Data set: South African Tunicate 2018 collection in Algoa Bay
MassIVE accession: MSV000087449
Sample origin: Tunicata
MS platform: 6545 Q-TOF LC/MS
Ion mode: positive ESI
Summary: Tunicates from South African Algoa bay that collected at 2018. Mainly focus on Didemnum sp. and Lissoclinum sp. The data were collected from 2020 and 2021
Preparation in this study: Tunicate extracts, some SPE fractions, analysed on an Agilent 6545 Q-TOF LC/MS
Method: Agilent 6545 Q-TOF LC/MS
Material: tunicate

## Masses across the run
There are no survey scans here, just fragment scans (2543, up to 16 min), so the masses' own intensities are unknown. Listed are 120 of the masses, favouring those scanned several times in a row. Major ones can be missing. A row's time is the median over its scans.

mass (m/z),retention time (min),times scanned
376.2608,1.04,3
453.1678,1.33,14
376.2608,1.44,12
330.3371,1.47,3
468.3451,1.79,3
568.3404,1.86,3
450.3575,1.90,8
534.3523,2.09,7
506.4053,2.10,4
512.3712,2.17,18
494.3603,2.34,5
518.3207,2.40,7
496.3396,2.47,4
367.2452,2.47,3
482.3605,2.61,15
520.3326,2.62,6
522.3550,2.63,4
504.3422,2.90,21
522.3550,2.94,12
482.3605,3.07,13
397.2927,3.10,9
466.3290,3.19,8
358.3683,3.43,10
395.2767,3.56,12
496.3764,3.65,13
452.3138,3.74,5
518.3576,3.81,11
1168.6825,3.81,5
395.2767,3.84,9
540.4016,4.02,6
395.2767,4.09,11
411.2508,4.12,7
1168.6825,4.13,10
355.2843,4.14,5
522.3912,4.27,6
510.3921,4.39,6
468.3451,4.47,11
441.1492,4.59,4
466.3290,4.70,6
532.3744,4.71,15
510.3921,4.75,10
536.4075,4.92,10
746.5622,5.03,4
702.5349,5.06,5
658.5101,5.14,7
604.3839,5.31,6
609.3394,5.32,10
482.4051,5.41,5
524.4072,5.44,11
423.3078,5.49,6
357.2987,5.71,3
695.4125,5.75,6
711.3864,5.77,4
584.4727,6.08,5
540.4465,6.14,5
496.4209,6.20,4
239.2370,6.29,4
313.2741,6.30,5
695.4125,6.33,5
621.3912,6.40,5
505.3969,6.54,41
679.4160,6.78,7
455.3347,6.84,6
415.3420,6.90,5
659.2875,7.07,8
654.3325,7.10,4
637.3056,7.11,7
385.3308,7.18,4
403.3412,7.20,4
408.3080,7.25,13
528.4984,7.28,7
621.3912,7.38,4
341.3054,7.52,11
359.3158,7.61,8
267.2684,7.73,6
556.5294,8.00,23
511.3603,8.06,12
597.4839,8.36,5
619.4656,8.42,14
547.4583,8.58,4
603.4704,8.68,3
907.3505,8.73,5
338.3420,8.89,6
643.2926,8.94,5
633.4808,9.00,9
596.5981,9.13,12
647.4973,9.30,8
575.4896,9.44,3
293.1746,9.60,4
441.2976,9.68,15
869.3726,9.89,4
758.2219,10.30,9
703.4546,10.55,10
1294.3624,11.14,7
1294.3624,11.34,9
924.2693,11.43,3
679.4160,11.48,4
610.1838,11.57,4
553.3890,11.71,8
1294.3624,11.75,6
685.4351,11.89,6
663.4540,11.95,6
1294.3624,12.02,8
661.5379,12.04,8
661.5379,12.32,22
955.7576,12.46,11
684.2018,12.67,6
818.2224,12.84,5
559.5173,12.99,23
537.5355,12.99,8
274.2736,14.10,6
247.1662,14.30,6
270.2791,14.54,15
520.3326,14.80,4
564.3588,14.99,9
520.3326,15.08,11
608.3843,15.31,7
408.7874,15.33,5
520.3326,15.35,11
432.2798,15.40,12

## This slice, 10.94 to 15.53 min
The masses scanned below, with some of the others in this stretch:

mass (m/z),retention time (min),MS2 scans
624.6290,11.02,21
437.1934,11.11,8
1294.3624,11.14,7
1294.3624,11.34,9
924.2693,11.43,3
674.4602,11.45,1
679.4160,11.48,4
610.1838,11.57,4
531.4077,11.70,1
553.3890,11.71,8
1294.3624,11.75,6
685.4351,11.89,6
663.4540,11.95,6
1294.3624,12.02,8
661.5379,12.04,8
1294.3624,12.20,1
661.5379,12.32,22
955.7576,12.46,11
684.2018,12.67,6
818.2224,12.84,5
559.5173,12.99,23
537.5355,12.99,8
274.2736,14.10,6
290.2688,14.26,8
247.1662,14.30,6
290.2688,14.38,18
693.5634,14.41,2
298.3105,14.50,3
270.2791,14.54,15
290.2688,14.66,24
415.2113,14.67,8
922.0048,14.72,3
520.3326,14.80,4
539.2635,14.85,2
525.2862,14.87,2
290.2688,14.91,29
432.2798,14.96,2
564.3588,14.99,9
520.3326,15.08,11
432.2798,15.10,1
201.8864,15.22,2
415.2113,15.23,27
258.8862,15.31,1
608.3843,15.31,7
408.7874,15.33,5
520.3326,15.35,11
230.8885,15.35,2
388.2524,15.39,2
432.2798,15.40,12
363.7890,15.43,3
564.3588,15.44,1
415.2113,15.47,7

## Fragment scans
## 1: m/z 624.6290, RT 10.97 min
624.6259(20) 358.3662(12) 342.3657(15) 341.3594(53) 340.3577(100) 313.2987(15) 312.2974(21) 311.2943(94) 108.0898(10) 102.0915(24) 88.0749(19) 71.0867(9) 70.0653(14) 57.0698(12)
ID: Fragments: 340.3577 C22H46NO+, 311.2943 C20H39O2+, 102.0915 C5H12NO+, 88.0749 C4H10NO+, 70.0653 C4H8N+, 57.0698 C4H9+. [M+H]+ of C40H81NO3; a weak lead is 2-[2-hydroxyethyl(octadecyl)amino]ethyl octadecanoate, CCCCCCCCCCCCCCCCCCN(CCO)CCOC(=O)CCCCCCCCCCCCCCCCC or something close to it. (p = 0.70) Likely class: Fatty Acyls.

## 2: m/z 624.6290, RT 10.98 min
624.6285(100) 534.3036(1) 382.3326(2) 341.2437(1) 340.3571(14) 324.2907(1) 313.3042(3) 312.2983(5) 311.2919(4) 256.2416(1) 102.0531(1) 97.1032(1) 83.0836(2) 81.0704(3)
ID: Assigned ions: 340.3571 C22H46NO+, 81.0704 C6H9+. Composition C40H82NO3+; not identified further.

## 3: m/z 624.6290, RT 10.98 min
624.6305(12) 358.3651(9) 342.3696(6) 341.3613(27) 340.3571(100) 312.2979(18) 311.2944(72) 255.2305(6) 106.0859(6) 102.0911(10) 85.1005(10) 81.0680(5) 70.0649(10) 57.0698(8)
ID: Fragment formulas: 340.3571 C22H46NO+, 311.2944 C20H39O2+, 102.0911 C5H12NO+. [M+H]+ of C40H81NO3; a weak lead is 2-[2-hydroxyethyl(octadecyl)amino]ethyl octadecanoate, CCCCCCCCCCCCCCCCCCN(CCO)CCOC(=O)CCCCCCCCCCCCCCCCC or something close to it. (p = 0.69) Likely class: Fatty Acyls.

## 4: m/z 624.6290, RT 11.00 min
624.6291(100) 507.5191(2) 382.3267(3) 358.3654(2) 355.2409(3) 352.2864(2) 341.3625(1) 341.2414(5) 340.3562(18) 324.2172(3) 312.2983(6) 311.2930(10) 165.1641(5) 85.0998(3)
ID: Fragment formulas: 340.3562 C22H46NO+, 165.1641 C12H21+. Composition C40H82NO3+; not identified further.

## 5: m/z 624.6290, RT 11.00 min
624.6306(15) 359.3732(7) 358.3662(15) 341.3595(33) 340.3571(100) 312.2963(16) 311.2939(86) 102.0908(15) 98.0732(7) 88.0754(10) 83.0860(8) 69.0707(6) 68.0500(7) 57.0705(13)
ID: Assigned ions: 340.3571 C22H46NO+, 311.2939 C20H39O2+, 102.0908 C5H12NO+, 88.0754 C4H10NO+, 83.0860 C6H11+, 57.0705 C4H9+. [M+H]+ of C40H81NO3; a weak lead is 2-[2-hydroxyethyl(octadecyl)amino]ethyl octadecanoate, CCCCCCCCCCCCCCCCCCN(CCO)CCOC(=O)CCCCCCCCCCCCCCCCC or something close to it. (p = 0.69) Likely class: Fatty Acyls.

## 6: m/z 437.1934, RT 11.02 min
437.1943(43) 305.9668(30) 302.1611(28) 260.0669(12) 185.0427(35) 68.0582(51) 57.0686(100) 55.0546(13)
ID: Tentative composition C24H30NaO6+. A better scan would help confirm this.

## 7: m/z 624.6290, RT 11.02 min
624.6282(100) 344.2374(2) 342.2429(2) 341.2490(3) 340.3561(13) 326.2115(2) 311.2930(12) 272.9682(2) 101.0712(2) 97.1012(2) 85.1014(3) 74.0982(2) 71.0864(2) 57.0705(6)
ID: Assigned ions: 340.3561 C22H46NO+, 311.2930 C20H39O2+, 97.1012 C7H13+, 85.1014 C6H13+, 71.0864 C5H11+, 57.0705 C4H9+. Tentative composition C40H82NO3+. (p = 0.86).
Ranked candidates:
2-[2-hydroxyethyl(octadecyl)amino]ethyl octadecanoate, CCCCCCCCCCCCCCCCCCN(CCO)CCOC(=O)CCCCCCCCCCCCCCCCC as [M+H]+ (17%)
2-(1-hydroxyicosan-3-ylamino)ethyl octadecanoate, CCCCCCCCCCCCCCCCCC(=O)OCCNC(CCO)CCCCCCCCCCCCCCCCC as [M+H]+ (6%)
Arachidic anhydride, CCCCCCCCCCCCCCCCCCCC(=O)OC(=O)CCCCCCCCCCCCCCCCCCC as [M+NH4]+ (6%)
2-[2-(2-hydroxyethyl)octadecylamino]ethyl octadecanoate, CCCCCCCCCCCCCCCCCC(=O)OCCNCC(CCO)CCCCCCCCCCCCCCCC as [M+H]+ (4%)
not listed (67%)

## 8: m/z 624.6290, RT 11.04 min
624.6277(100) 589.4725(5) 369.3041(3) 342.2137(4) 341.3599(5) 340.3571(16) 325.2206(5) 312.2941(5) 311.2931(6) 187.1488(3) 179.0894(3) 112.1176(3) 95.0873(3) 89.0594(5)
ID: Peaks explained: 340.3571 C22H46NO+, 311.2931 C20H39O2+, 187.1488 C14H19+. Tentative composition C40H82NO3+.

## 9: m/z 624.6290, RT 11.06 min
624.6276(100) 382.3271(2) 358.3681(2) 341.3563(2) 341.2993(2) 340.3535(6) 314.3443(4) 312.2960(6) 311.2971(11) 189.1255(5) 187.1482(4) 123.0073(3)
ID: Assigned product ions: 358.3681 C22H48NO2+, 187.1482 C14H19+. Tentative composition C40H82NO3+.

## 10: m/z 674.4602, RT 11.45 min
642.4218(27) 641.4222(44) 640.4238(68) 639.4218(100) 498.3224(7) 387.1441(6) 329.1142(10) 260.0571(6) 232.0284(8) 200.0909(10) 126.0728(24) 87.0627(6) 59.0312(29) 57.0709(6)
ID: Mass differences fit H2O + NH3 to 639.4218.

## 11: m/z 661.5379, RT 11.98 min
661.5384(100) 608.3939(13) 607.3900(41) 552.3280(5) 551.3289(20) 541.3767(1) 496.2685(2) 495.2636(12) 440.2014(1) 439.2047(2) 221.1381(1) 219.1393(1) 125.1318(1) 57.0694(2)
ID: Tentative composition C39H74NaO6+. A better scan would help confirm this.

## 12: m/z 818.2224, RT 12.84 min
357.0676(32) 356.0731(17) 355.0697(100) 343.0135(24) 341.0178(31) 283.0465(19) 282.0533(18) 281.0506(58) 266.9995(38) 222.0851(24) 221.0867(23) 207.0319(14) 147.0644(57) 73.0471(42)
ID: Not annotated.

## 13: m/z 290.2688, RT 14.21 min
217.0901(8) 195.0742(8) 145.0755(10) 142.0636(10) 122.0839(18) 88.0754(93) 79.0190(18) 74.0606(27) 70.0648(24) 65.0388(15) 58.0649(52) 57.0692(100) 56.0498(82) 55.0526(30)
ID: Fragment formulas: 88.0754 C4H10NO+, 57.0692 C4H9+, 56.0498 C3H6N+. Composition C16H36NO3+; not identified further. (p = 1.00)

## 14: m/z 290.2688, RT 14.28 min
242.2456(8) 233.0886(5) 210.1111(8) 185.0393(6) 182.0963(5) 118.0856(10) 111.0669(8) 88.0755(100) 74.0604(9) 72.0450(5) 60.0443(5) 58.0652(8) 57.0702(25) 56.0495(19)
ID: Assigned product ions: 88.0755 C4H10NO+, 57.0702 C4H9+, 56.0495 C3H6N+. Composition C16H36NO3+; not identified further. (p = 1.00)

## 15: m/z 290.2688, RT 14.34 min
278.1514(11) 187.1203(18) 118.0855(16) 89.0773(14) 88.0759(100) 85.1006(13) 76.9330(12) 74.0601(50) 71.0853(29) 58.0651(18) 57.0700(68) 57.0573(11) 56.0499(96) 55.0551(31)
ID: Assigned product ions: 88.0759 C4H10NO+, 57.0700 C4H9+, 56.0499 C3H6N+. Composition C16H36NO3+; not identified further. (p = 1.00)

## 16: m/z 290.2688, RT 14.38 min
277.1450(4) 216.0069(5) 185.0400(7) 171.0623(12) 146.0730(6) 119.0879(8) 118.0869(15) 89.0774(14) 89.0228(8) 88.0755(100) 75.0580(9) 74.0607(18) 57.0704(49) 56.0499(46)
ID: Fragments: 88.0755 C4H10NO+, 57.0704 C4H9+. Composition C16H36NO3+; not identified further. (p = 1.00)

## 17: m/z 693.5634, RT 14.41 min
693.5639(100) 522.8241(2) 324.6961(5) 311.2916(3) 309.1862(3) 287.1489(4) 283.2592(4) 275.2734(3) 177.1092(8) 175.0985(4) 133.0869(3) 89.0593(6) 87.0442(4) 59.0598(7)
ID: By mass alone: 89.0593 C4H9O2+, 87.0442 C4H7O2+. Possible markers: 89.0593 (polyethylene glycol unit).

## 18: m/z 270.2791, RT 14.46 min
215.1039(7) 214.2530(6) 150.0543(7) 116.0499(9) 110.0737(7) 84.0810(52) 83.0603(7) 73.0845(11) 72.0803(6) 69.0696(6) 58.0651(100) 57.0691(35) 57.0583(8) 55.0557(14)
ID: Peaks explained: 84.0810 C5H10N+, 58.0651 C3H8N+, 57.0691 C4H9+. Composition C17H36NO+; not identified further. (p = 1.00)

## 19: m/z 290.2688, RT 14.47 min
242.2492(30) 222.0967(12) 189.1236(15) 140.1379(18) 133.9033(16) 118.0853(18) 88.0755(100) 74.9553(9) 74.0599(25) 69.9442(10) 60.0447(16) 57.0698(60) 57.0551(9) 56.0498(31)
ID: C16H36NO3+; most likely C16H35NO3 as [M+H]+. No structure assigned. (p = 0.90).
Ranked candidates:
hydroxyhexadecanoate, CCCCCCCCCCCCCCC(O)C(=O)O as [M+NH4]+ (7%)
1-[bis(2-hydroxyethyl)amino]dodecan-2-ol, CCCCCCCCCCC(O)CN(CCO)CCO as [M+H]+ (4%)
not listed (89%)

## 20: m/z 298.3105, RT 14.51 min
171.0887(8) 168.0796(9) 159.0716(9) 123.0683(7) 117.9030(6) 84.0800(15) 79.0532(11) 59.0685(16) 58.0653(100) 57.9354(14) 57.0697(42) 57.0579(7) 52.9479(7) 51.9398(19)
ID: Peaks explained: 84.0800 C5H10N+, 79.0532 C6H7+, 58.0653 C3H8N+, 57.0697 C4H9+. C19H40NO+; most likely C19H39NO as [M+H]+. No structure assigned. (p = 0.91).
Ranked candidates for C19H39NO [M+H]+:
Tridemorph, CCCCCCCCCCCCCN1CC(C)OC(C)C1 (21%)
not listed (79%)

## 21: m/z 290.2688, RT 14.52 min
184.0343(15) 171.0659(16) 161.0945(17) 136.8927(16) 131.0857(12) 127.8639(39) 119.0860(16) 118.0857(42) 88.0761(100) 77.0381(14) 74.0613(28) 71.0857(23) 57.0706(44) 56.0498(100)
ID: Fragments: 118.0857 C5H12NO2+, 88.0761 C4H10NO+, 77.0381 C6H5+, 71.0857 C5H11+, 57.0706 C4H9+, 56.0498 C3H6N+. Composition C16H36NO3+; not identified further. (p = 0.92)

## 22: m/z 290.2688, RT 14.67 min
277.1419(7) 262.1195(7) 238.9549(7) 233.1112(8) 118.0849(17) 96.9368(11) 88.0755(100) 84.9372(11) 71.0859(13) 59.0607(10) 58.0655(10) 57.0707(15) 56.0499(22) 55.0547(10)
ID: Fragment formulas: 88.0755 C4H10NO+, 71.0859 C5H11+, 57.0707 C4H9+, 56.0499 C3H6N+. C16H36NO3+; most likely C16H35NO3 as [M+H]+. No structure assigned. (p = 0.92).
Ranked candidates:
2-[2-hydroxyethyl(3-nonoxypropyl)amino]ethanol, CCCCCCCCCOCCCN(CCO)CCO as [M+H]+ (14%)
16-hydroxypalmitic acid, O=C(O)CCCCCCCCCCCCCCCO as [M+NH4]+ (5%)
2-[decyl-[2-(2-hydroxyethoxy)ethyl]amino]ethanol, CCCCCCCCCCN(CCO)CCOCCO as [M+H]+ (4%)
not listed (77%)

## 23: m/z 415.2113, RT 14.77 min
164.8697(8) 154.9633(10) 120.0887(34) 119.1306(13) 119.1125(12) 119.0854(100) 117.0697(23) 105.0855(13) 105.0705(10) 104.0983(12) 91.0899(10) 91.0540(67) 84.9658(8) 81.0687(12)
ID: Peaks explained: 119.0854 C9H11+, 117.0697 C9H9+, 105.0705 C8H9+, 91.0540 C7H7+. Composition C24H31O6+; not identified further. (p = 0.99)

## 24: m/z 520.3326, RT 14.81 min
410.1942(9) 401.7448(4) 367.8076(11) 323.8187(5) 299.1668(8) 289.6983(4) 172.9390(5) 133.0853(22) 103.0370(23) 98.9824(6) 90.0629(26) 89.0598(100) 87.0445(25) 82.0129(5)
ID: Assigned ions: 133.0853 C6H13O3+, 89.0598 C4H9O2+, 87.0445 C4H7O2+. Likely undecaethylene glycol, OCCOCCOCCOCCOCCOCCOCCOCCOCCOCCOCCO (C22H46O12, [M+NH4]+). (p = 0.83). Likely class: Organooxygen compounds.
Ranked candidates for C22H46O12 [M+NH4]+:
undecaethylene glycol, OCCOCCOCCOCCOCCOCCOCCOCCOCCOCCOCCO (83%)
not listed (17%)

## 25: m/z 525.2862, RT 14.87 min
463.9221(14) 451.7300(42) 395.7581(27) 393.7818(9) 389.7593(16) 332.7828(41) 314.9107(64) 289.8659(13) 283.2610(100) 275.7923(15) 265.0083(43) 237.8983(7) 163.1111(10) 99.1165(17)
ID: Appears at about the same time as scan 24, and together they fit one molecule, C22H46O12, as [M+NH4]+ there and [M+Na]+ here. So this ion is probably C22H46NaO12+.

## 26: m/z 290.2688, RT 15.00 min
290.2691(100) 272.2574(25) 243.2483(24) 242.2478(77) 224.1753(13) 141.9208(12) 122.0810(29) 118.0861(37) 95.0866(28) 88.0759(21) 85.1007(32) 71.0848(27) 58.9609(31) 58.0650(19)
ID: Assigned ions: 242.2478 C15H32NO+, 122.0810 C4H12NO3+, 118.0861 C5H12NO2+, 85.1007 C6H13+. Composition C16H36NO3+; not identified further. (p = 0.99).
Ranked candidates for C16H32O3 [M+NH4]+:
hydroxyhexadecanoate, CCCCCCCCCCCCCCC(O)C(=O)O (10%)
not listed (90%)

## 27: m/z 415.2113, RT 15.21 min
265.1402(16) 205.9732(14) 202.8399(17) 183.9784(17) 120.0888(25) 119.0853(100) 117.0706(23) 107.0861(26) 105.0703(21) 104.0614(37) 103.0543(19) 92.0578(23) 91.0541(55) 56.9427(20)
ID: Composition C24H31O6+; not identified further. (p = 0.96)

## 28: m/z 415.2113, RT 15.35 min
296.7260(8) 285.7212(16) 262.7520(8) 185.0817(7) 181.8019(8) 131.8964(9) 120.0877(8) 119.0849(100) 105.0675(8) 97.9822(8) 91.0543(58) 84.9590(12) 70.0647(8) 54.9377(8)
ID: Assigned product ions: 119.0849 C9H11+, 91.0543 C7H7+. Composition C24H31O6+; not identified further. (p = 0.94).
Ranked candidates:
Schizandrin, COc1cc2c(c(OC)c1OC)-c1c(cc(OC)c(OC)c1OC)CC(C)(O)C(C)C2 as [M+H-H2O]+ (6%)
CCc1ccc(C2OC3COC(c4ccc(CC)cc4)OC3C(C(O)CO)O2)cc1 as [M+H]+ (3%)
Dimethyldibenzylidene sorbitol, Cc1ccc(C2OC3COC(c4ccc(C)c(C)c4)OC3C(C(O)CO)O2)cc1C as [M+H]+ (3%)
not listed (88%)

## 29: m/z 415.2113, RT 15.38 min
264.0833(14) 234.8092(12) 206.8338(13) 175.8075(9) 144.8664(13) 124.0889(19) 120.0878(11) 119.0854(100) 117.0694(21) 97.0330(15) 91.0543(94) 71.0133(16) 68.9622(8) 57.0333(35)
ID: Fragment formulas: 119.0854 C9H11+, 91.0543 C7H7+, 57.0333 C3H5O+. Composition C24H31O6+; not identified further. (p = 0.99).
Ranked candidates:
Schizandrin, COc1cc2c(c(OC)c1OC)-c1c(cc(OC)c(OC)c1OC)CC(C)(O)C(C)C2 as [M+H-H2O]+ (7%)
Dimethyldibenzylidene sorbitol, Cc1ccc(C2OC3COC(c4ccc(C)c(C)c4)OC3C(C(O)CO)O2)cc1C as [M+H]+ (5%)
CCc1ccc(C2OC3COC(c4ccc(CC)cc4)OC3C(C(O)CO)O2)cc1 as [M+H]+ (3%)
not listed (85%)

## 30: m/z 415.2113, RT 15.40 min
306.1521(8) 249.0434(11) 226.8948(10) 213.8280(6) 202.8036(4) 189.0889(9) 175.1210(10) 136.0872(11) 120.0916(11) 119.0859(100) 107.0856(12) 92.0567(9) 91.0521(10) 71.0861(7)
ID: Assigned product ions: 119.0859 C9H11+, 107.0856 C8H11+, 71.0861 C5H11+. Composition C24H31O6+; not identified further. (p = 0.92)

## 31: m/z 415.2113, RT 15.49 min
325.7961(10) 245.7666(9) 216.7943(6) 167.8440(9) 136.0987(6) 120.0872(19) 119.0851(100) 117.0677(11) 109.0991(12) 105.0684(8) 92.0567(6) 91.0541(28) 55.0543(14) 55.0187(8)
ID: Assigned ions: 119.0851 C9H11+, 91.0541 C7H7+, 55.0543 C4H7+, 55.0187 C3H3O+. Composition C24H31O6+; not identified further. (p = 0.98)

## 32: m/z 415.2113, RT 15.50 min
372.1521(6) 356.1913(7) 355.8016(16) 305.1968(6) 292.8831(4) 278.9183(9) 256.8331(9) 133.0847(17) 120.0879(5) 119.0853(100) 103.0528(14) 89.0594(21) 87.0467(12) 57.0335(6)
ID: Fragments: 119.0853 C9H11+, 57.0335 C3H5O+. Composition C24H31O6+; not identified further. (p = 0.94)

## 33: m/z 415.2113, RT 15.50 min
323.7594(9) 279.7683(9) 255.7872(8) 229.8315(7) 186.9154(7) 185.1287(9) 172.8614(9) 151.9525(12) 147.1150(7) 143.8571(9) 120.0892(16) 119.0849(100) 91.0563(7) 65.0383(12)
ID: Assigned product ions: 119.0849 C9H11+, 65.0383 C5H5+. Composition C24H31O6+; not identified further. (p = 0.97)

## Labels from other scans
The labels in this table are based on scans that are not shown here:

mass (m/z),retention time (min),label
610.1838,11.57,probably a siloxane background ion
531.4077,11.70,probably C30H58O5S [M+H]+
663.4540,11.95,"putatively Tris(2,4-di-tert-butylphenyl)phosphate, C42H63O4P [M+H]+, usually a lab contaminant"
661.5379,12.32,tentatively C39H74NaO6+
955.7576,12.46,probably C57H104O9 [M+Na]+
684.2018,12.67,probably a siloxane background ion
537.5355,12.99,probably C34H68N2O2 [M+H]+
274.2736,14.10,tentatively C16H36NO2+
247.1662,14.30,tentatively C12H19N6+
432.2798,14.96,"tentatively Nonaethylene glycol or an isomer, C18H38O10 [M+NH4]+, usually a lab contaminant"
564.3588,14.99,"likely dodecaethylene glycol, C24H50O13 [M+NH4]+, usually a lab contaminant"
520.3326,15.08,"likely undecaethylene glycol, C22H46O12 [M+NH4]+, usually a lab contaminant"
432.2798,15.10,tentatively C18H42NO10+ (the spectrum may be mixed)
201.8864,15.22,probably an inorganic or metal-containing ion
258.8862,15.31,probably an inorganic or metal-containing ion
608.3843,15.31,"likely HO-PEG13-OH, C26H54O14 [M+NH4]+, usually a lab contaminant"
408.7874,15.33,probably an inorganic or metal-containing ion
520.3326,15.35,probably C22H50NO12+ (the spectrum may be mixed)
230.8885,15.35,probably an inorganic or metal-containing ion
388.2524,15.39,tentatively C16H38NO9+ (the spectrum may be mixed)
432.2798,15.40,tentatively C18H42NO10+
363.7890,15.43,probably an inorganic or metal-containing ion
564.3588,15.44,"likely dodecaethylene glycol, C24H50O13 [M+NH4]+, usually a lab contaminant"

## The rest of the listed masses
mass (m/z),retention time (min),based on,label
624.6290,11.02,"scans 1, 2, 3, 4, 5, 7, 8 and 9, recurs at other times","tentatively 2-[2-hydroxyethyl(octadecyl)amino]ethyl octadecanoate or an isomer, C40H81NO3 [M+H]+, usually a lab contaminant (perhaps background, or a peak's tail)"
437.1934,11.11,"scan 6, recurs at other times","tentatively C24H30NaO6+ (perhaps background, or a peak's tail)"
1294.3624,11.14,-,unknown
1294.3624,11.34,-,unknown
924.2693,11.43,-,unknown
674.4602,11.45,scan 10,unknown
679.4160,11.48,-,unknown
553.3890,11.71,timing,probably [M+Na]+ of the molecule that gives 531.4077 (C30H58O5S)
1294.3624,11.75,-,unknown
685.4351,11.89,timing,"probably [M+Na]+ of the molecule that gives 663.4540 (putatively Tris(2,4-di-tert-butylphenyl)phosphate), usually a lab contaminant"
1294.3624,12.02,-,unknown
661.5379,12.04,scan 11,tentatively C39H74NaO6+
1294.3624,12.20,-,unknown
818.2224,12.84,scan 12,unknown
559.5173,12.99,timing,probably [M+Na]+ of the molecule that gives 537.5355 (C34H68N2O2)
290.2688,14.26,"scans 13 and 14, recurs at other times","C16H36NO3+ (perhaps background, or a peak's tail)"
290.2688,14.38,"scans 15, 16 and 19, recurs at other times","probably C16H35NO3 [M+H]+ (perhaps background, or a peak's tail)"
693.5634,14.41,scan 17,unknown
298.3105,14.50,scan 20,probably C19H39NO [M+H]+
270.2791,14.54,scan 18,C17H36NO+
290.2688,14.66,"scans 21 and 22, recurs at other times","probably C16H35NO3 [M+H]+ (perhaps background, or a peak's tail)"
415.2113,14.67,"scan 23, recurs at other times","C24H31O6+ (perhaps background, or a peak's tail)"
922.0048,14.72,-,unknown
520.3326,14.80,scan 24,"likely undecaethylene glycol, C22H46O12 [M+NH4]+, usually a lab contaminant"
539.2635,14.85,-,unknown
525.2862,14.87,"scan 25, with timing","probably [M+Na]+ of the molecule that gives 520.3326 (likely undecaethylene glycol), usually a lab contaminant"
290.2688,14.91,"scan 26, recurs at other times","C16H36NO3+ (perhaps background, or a peak's tail)"
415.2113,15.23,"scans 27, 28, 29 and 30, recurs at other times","C24H31O6+ (perhaps background, or a peak's tail)"
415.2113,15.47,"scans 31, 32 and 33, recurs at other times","C24H31O6+ (perhaps background, or a peak's tail)"

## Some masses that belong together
- At 11.70 min, 2 masses probably come from one molecule, C30H58O5S: 531.4077 [M+H]+ and 553.3890 [M+Na]+.
- At 11.95 min, 2 masses probably come from one molecule, putatively Tris(2,4-di-tert-butylphenyl)phosphate (C42H63O4P), usually a lab contaminant: 663.4540 [M+H]+ and 685.4351 [M+Na]+.
- At 12.99 min, 2 masses probably come from one molecule, C34H68N2O2: 537.5355 [M+H]+ and 559.5173 [M+Na]+.
- At 14.80 min, 2 masses probably come from one molecule, likely undecaethylene glycol (C22H46O12), usually a lab contaminant: 520.3326 [M+NH4]+ and 525.2862 [M+Na]+.